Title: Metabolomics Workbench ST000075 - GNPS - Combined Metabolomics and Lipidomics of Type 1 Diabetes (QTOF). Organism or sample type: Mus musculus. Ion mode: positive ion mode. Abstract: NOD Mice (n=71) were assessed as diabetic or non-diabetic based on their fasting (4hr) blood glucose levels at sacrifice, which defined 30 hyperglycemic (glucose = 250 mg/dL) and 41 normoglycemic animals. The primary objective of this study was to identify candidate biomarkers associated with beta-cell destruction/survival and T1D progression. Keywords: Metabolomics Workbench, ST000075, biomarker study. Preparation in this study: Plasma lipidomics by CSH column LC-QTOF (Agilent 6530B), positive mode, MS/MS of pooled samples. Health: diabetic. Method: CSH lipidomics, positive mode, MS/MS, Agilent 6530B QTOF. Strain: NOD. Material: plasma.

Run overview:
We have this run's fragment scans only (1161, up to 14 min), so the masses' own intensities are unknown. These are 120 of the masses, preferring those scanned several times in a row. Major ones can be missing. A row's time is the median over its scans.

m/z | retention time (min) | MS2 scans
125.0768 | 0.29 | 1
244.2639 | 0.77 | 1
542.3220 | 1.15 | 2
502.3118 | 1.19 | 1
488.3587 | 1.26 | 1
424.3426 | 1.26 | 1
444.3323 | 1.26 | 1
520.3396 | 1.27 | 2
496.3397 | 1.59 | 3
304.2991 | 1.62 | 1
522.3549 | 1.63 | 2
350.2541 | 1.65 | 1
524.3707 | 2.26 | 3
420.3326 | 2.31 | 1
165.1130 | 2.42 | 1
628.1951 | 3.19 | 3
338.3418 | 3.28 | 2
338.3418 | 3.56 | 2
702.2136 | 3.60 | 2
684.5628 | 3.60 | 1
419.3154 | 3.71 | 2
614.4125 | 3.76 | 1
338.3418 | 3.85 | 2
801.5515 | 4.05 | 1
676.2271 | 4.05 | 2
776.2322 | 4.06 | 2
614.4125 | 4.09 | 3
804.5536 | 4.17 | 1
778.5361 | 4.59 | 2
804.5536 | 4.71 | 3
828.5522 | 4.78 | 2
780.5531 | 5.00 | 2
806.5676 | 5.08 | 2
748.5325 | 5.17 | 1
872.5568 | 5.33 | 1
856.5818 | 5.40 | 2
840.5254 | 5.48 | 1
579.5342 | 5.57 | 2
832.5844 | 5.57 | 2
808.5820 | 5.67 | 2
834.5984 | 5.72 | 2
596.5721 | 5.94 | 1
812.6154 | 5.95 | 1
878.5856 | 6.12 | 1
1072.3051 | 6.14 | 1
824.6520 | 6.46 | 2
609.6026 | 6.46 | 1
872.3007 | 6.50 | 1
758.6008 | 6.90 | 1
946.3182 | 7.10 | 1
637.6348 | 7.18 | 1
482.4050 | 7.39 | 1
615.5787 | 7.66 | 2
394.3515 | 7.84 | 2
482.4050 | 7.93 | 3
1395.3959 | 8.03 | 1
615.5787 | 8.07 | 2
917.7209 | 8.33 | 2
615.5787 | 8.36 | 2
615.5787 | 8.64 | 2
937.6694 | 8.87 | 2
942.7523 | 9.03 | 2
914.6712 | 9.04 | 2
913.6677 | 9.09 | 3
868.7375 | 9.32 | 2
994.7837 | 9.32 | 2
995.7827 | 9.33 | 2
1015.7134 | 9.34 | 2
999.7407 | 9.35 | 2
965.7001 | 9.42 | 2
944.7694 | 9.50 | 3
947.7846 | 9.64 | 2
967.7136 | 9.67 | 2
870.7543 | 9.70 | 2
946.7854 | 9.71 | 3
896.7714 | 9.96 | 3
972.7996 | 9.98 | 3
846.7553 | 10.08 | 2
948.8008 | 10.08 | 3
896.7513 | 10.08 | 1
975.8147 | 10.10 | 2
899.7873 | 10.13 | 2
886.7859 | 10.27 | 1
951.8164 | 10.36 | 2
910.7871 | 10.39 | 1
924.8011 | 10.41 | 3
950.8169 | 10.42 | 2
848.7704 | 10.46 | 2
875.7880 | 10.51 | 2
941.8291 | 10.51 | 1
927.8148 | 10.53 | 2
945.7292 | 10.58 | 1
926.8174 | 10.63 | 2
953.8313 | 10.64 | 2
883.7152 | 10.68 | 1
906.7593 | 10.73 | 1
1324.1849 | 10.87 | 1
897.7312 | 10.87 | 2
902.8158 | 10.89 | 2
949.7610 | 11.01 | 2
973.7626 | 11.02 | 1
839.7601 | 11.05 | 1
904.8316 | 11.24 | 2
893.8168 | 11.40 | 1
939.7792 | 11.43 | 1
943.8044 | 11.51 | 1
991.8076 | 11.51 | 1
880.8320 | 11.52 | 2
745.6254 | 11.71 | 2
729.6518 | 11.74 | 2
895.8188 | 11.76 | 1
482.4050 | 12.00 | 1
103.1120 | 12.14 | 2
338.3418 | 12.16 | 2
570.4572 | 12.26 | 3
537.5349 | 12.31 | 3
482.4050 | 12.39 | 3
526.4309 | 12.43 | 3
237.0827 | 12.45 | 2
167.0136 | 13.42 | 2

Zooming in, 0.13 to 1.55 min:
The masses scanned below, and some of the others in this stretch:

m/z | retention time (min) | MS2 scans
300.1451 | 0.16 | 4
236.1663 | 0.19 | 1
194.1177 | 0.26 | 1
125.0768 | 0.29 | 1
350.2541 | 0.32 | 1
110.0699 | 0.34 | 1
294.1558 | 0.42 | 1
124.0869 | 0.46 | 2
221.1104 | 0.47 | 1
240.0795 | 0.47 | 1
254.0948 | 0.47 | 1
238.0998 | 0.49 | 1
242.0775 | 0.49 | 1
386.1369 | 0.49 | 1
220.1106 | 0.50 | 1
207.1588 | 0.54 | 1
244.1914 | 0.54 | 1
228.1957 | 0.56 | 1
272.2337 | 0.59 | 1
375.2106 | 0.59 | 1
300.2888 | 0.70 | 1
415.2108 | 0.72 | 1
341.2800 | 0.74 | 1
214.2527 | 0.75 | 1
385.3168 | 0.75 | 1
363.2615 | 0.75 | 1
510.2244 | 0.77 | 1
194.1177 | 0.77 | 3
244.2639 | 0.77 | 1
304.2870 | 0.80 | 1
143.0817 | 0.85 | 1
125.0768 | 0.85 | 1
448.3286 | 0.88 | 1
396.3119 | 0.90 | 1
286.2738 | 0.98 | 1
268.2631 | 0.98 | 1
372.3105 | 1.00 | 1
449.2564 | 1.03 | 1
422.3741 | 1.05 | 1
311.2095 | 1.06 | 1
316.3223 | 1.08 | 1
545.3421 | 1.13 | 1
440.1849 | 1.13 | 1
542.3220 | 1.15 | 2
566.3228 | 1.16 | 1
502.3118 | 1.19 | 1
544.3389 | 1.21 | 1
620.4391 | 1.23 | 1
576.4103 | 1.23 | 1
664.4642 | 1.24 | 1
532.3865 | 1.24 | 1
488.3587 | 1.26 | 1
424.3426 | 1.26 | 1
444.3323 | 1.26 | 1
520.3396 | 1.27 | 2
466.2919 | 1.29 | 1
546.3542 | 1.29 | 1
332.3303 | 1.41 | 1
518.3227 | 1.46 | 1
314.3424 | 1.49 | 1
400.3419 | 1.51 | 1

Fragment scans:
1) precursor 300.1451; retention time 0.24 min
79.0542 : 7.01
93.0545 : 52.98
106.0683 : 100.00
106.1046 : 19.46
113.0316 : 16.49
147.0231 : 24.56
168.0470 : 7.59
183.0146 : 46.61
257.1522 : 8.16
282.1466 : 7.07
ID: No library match. No formula scored well. By mass alone: 93.0545 C3H9O3+, 79.0542 C6H7+.

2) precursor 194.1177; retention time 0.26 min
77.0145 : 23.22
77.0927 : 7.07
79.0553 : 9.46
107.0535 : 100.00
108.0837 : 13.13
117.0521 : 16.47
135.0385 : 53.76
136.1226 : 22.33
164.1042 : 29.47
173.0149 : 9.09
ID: Ion formula C11H16NO2+; adduct and structure open. Much of the strong signal is not assigned to this ion.

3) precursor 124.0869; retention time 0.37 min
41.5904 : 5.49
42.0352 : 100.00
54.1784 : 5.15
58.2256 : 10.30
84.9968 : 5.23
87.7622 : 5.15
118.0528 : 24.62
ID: Ion C6H10N3+, likely [M+H]+ of C6H9N3; structure open.

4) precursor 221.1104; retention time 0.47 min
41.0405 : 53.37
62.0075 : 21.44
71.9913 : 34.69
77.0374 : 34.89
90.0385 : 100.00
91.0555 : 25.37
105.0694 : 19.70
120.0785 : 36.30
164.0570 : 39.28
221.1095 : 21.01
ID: [M+H]+ of C12H16N2S; best candidate, uncertain: Xylazine, Cc1cccc(C)c1NC1=NCCCS1.

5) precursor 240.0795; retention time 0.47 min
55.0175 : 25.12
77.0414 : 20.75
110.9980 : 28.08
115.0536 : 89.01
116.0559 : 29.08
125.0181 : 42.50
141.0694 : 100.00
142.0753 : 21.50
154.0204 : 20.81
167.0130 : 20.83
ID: [M+H]+ of C12H14ClNO2, probably Hydroxynorketamine, NC1(c2ccccc2Cl)CCCC(O)C1=O. Class: Benzene and substituted derivatives. A better scan would help confirm this.
Structure candidates for C12H14ClNO2 [M+H]+, most likely first: Hydroxynorketamine, NC1(c2ccccc2Cl)CCCC(O)C1=O: 0.70 | something else: 0.30
Annotated peaks: 167.0130: C8H6ClNO+• | 141.0694: C11H9+ | 115.0536: C9H7+ | 55.0175: C3H3O+

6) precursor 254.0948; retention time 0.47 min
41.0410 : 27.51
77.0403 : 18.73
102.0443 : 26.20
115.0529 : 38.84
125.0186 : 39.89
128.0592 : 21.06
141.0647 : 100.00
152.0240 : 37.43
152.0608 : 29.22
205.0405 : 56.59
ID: Tentative composition C13H17ClNO2+. This spectrum alone may not be enough to confirm it. Much of the strong signal is not assigned to this ion.

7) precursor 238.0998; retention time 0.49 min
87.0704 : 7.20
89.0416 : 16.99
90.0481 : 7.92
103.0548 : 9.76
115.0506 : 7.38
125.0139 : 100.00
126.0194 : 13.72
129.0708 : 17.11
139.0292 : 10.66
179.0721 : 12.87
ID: Tentative composition C13H17ClNO+.

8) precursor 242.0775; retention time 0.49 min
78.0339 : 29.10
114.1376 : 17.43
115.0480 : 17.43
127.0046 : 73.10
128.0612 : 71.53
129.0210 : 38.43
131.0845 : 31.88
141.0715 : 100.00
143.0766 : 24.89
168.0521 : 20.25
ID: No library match. No formula scored well. By mass alone: 78.0339 C5H4N+.

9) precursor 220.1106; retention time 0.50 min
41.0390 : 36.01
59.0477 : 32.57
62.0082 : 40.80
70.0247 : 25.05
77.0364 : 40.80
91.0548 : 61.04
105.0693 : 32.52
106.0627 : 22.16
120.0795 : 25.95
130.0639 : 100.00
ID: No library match. No formula scored well. By mass alone: 105.0693 C8H9+, 91.0548 C7H7+, 41.0390 C3H5+. Commonly read as 91.0548 (benzyl or tropylium), though other structures fit.

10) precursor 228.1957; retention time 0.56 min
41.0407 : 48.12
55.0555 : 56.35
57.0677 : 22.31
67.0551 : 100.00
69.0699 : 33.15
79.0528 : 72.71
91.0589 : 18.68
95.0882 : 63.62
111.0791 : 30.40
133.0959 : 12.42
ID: Tentative composition C13H26NO2+. This spectrum alone may not be enough to confirm it.

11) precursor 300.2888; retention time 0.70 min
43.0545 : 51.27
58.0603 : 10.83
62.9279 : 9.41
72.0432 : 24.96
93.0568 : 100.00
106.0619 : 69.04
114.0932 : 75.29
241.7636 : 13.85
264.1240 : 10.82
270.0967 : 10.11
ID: Tentative composition C18H38NO2+.

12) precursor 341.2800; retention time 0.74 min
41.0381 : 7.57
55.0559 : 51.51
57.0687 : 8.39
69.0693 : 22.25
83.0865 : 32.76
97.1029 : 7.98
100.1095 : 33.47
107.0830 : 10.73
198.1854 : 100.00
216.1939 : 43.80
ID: Ion formula C19H37N2O3+; adduct and structure open. A better scan would help confirm this.

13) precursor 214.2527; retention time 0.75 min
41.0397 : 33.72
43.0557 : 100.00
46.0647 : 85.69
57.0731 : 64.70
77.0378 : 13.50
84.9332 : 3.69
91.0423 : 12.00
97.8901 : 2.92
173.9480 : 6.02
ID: Tentative composition C14H32N+. This spectrum alone may not be enough to confirm it.

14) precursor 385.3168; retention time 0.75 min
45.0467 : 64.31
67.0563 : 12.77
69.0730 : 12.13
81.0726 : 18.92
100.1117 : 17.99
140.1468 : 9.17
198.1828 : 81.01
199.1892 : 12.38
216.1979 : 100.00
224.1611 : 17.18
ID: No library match. No formula scored well. By mass alone: 100.1117 C6H14N+.

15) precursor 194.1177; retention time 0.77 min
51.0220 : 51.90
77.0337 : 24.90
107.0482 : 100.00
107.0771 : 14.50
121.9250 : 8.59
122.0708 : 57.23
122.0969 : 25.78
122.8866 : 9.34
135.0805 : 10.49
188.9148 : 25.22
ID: Ion C11H16NO2+, likely [M+H]+ of C11H15NO2; structure open.
Structure candidates for C11H15NO2 [M+H]+, most likely first: 3,4,5-Trimethacarb, CNC(=O)Oc1cc(C)c(C)c(C)c1: 0.14 | something else: 0.86
Annotated peaks: 135.0805: C9H11O+ | 122.0969: C8H12N+ | 107.0482: C7H7O+ | 51.0220: C4H3+

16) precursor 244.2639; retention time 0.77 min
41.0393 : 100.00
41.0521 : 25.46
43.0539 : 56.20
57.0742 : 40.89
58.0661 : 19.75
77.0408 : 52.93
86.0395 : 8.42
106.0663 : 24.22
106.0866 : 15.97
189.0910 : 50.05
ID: Tentative composition C15H34NO+.

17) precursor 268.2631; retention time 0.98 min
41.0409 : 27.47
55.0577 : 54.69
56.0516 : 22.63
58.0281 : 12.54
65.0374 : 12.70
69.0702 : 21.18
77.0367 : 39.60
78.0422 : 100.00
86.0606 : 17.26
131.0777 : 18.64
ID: Ion formula C17H34NO+; adduct and structure open. This ion alone may not settle the call. Much of the strong signal is not assigned to this ion.

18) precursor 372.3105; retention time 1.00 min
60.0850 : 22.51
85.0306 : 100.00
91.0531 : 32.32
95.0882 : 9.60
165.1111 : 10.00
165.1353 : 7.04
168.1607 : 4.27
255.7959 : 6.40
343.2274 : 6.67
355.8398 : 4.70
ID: Ion formula C21H42NO4+; adduct and structure open. Much of the strong signal is not assigned to this ion.

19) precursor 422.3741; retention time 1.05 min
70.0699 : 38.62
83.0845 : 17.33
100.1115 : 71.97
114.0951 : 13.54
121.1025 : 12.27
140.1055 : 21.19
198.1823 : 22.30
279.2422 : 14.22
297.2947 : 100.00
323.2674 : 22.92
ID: Ion formula C25H48N3O2+; adduct and structure open. A better scan would help confirm this. Much of the strong signal is not assigned to this ion.

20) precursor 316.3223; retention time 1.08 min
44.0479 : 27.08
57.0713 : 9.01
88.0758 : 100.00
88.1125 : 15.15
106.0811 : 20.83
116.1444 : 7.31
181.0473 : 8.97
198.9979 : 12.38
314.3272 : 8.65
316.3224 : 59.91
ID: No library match. Ranked ion formulas (unconfirmed): C19H42NO2+ 0.18. By mass alone: 88.1125 C5H14N+, 88.0758 C4H10NO+.

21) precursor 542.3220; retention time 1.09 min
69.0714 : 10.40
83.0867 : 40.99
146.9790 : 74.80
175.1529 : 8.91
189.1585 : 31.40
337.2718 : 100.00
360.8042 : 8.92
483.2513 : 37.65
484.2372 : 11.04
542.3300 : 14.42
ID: Tentative composition C28H49NO7P+.

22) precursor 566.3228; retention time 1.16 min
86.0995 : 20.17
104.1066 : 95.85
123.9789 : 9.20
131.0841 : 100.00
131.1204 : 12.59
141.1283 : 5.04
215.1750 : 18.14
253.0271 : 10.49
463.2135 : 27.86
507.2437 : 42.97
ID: Ion formula C28H50NNaO7P+; adduct and structure open. This ion alone may not settle the call.

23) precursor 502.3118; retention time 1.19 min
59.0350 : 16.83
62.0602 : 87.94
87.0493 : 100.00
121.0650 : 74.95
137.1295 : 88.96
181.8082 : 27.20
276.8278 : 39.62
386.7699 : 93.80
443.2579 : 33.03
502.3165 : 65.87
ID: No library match. No formula scored well. By mass alone: 121.0650 C8H9O+, 62.0602 C2H8NO+.

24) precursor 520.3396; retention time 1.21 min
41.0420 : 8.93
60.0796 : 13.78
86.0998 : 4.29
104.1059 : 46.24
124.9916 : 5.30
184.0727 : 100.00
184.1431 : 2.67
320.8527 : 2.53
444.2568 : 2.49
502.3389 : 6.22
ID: lysophosphatidylcholine; LPC 18:2; C26H50NO7P; [M+H]+.
Annotated peaks: 184.0727: C5H15NO4P+ | 104.1059: C5H14NO+

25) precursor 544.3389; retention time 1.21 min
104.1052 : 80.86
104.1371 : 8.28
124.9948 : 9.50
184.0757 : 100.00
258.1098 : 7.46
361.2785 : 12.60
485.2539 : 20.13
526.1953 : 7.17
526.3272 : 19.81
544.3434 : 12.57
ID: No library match. No formula scored well. Precursor loses H2O to 526.3272.

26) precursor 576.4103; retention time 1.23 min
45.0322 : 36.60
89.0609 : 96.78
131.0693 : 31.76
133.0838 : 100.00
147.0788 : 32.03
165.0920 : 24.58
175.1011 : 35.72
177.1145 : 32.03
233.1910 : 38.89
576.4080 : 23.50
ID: Tentative composition C30H58NO9+.

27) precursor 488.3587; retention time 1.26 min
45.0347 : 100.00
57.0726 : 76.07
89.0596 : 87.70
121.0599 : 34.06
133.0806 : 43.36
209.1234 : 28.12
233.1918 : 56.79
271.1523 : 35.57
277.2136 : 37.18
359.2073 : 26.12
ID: Tentative composition C26H50NO7+.

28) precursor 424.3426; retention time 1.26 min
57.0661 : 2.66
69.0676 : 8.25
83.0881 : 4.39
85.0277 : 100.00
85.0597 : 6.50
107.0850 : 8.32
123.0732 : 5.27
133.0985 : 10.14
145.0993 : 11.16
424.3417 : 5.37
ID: Ion formula C25H46NO4+; adduct and structure open. Class: Fatty Acyls.
Annotated peaks: 424.3417: precursor | 107.0850: C8H11+ | 85.0277: C4H5O2+

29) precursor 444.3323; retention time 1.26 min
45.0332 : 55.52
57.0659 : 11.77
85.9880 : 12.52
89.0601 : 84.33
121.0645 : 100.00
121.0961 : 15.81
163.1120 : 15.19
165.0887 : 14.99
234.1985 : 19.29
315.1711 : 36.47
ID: Tentative composition C24H46NO6+.
Structure candidates for C24H42O6 [M+NH4]+, most likely first: CC(C)(C)CC(C)(C)c1ccc(OCCOCCOCCOCCOCCO)cc1: 0.11 | CCCCCC(C)(C)c1ccc(OCCOCCOCCOCCOCCO)cc1: 0.03 | something else: 0.86
Annotated peaks: 234.1985: C16H26O+• | 163.1120: C11H15O+ | 121.0645: C8H9O+ | 45.0332: C2H5O+

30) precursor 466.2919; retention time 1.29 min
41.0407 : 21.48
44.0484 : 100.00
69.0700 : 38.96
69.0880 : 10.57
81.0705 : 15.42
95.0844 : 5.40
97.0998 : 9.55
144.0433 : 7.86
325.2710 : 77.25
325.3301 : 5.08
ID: Level 3: LPE 17:1 | C22H44NO7P | [M+H]+. The chain is known only by its carbons and double bonds.
Annotated peaks: 144.0433: C9H6NO+ | 81.0705: C6H9+ | 69.0700: C5H9+

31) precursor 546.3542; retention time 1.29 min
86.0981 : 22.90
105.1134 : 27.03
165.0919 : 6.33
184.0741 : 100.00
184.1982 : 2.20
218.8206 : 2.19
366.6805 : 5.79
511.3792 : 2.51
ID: A weak lead: LPC 20:3, C28H52NO7P, [M+H]+.
Annotated peaks: 184.0741: C5H15NO4P+

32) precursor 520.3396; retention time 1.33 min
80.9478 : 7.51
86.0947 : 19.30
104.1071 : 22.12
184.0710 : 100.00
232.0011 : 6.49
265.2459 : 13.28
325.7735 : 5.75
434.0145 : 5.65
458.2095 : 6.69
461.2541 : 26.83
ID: Ion formula C26H51NO7P+; adduct and structure open.

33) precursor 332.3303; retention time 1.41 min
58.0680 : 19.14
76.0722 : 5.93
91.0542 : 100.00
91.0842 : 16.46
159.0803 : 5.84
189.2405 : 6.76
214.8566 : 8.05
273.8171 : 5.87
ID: Ion formula C23H42N+; adduct and structure open.
Annotated peaks: 91.0542: C7H7+

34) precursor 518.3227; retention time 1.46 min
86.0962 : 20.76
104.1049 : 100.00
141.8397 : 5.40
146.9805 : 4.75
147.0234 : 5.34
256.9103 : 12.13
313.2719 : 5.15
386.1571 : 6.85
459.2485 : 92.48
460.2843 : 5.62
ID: C24H50NO7P, seen as [M+Na]+: LPC 16:0.
Annotated peaks: 459.2485: C21H41NaO7P+ | 313.2719: C19H37O3+ | 86.0962: C5H12N+

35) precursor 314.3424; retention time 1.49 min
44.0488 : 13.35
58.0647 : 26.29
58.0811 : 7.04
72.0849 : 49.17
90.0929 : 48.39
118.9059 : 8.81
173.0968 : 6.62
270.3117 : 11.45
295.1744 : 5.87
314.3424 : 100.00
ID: Tentative composition C20H44NO+.

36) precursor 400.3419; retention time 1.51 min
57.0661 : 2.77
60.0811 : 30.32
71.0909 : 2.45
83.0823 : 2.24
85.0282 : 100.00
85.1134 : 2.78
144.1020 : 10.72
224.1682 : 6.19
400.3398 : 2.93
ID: Ion formula C23H46NO4+; adduct and structure open. Class: Fatty Acyls.
Annotated peaks: 400.3398: precursor | 144.1020: C7H14NO2+ | 85.0282: C4H5O2+ | 60.0811: C3H10N+

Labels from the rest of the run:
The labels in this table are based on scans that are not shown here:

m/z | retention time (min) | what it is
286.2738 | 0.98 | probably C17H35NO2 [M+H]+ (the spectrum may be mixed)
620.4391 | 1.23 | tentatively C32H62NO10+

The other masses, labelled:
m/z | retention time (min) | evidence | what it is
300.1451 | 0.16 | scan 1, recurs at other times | unknown (perhaps background, or a peak's tail)
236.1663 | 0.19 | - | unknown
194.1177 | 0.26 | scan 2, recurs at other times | probably C11H16NO2+ (the spectrum may be mixed) (perhaps background, or a peak's tail)
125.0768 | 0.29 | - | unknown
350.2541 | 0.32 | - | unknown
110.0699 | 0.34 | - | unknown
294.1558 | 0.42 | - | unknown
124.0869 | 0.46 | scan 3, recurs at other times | probably C6H9N3 [M+H]+ (perhaps background, or a peak's tail)
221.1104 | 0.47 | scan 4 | tentatively Xylazine, C12H16N2S [M+H]+
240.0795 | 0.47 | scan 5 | likely Hydroxynorketamine, C12H14ClNO2 [M+H]+
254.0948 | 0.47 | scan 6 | tentatively C13H17ClNO2+ (the spectrum may be mixed)
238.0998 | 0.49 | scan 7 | tentatively C13H17ClNO+
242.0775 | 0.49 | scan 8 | unknown
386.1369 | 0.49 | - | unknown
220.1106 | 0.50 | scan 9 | unknown
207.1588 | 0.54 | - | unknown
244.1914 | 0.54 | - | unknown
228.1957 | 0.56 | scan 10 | tentatively C13H26NO2+
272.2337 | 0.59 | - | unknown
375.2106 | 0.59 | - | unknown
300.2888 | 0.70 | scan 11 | tentatively C18H38NO2+
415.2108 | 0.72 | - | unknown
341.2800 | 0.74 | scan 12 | probably C19H37N2O3+
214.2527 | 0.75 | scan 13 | tentatively C14H32N+
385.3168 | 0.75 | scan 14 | unknown
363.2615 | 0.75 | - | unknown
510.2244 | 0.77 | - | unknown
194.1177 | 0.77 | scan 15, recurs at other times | probably C11H15NO2 [M+H]+ (perhaps background, or a peak's tail)
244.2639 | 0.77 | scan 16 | tentatively C15H34NO+
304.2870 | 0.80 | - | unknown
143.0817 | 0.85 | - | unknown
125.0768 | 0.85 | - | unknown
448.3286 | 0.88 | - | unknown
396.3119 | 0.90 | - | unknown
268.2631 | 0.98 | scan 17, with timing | probably [M+H-H2O]+ of the molecule that gives 286.2738 (C17H35NO2)
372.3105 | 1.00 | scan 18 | probably C21H42NO4+ (the spectrum may be mixed)
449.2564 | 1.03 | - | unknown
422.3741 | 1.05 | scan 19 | probably C25H48N3O2+ (the spectrum may be mixed)
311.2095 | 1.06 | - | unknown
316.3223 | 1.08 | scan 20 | unknown
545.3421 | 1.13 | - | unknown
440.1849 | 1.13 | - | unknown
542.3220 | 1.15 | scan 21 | tentatively C28H49NO7P+
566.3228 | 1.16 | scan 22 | probably C28H50NNaO7P+
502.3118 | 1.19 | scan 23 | unknown
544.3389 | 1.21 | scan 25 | unknown
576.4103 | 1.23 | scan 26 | tentatively C30H58NO9+
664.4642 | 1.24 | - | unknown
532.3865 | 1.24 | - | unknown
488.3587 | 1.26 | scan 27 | tentatively C26H50NO7+
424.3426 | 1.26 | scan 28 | C25H46NO4+
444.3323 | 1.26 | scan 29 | tentatively C24H46NO6+
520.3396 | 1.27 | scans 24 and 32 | LPC 18:2, C26H50NO7P [M+H]+
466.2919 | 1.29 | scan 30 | LPE 17:1, C22H44NO7P [M+H]+
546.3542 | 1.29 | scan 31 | tentatively LPC 20:3, C28H52NO7P [M+H]+
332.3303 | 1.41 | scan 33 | C23H42N+
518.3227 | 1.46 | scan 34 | putatively LPC 16:0, C24H50NO7P [M+Na]+
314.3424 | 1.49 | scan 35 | tentatively C20H44NO+
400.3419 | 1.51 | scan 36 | C23H46NO4+

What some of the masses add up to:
- At 0.98 min, 2 masses probably come from one molecule, C17H35NO2: 286.2738 [M+H]+ and 268.2631 [M+H-H2O]+.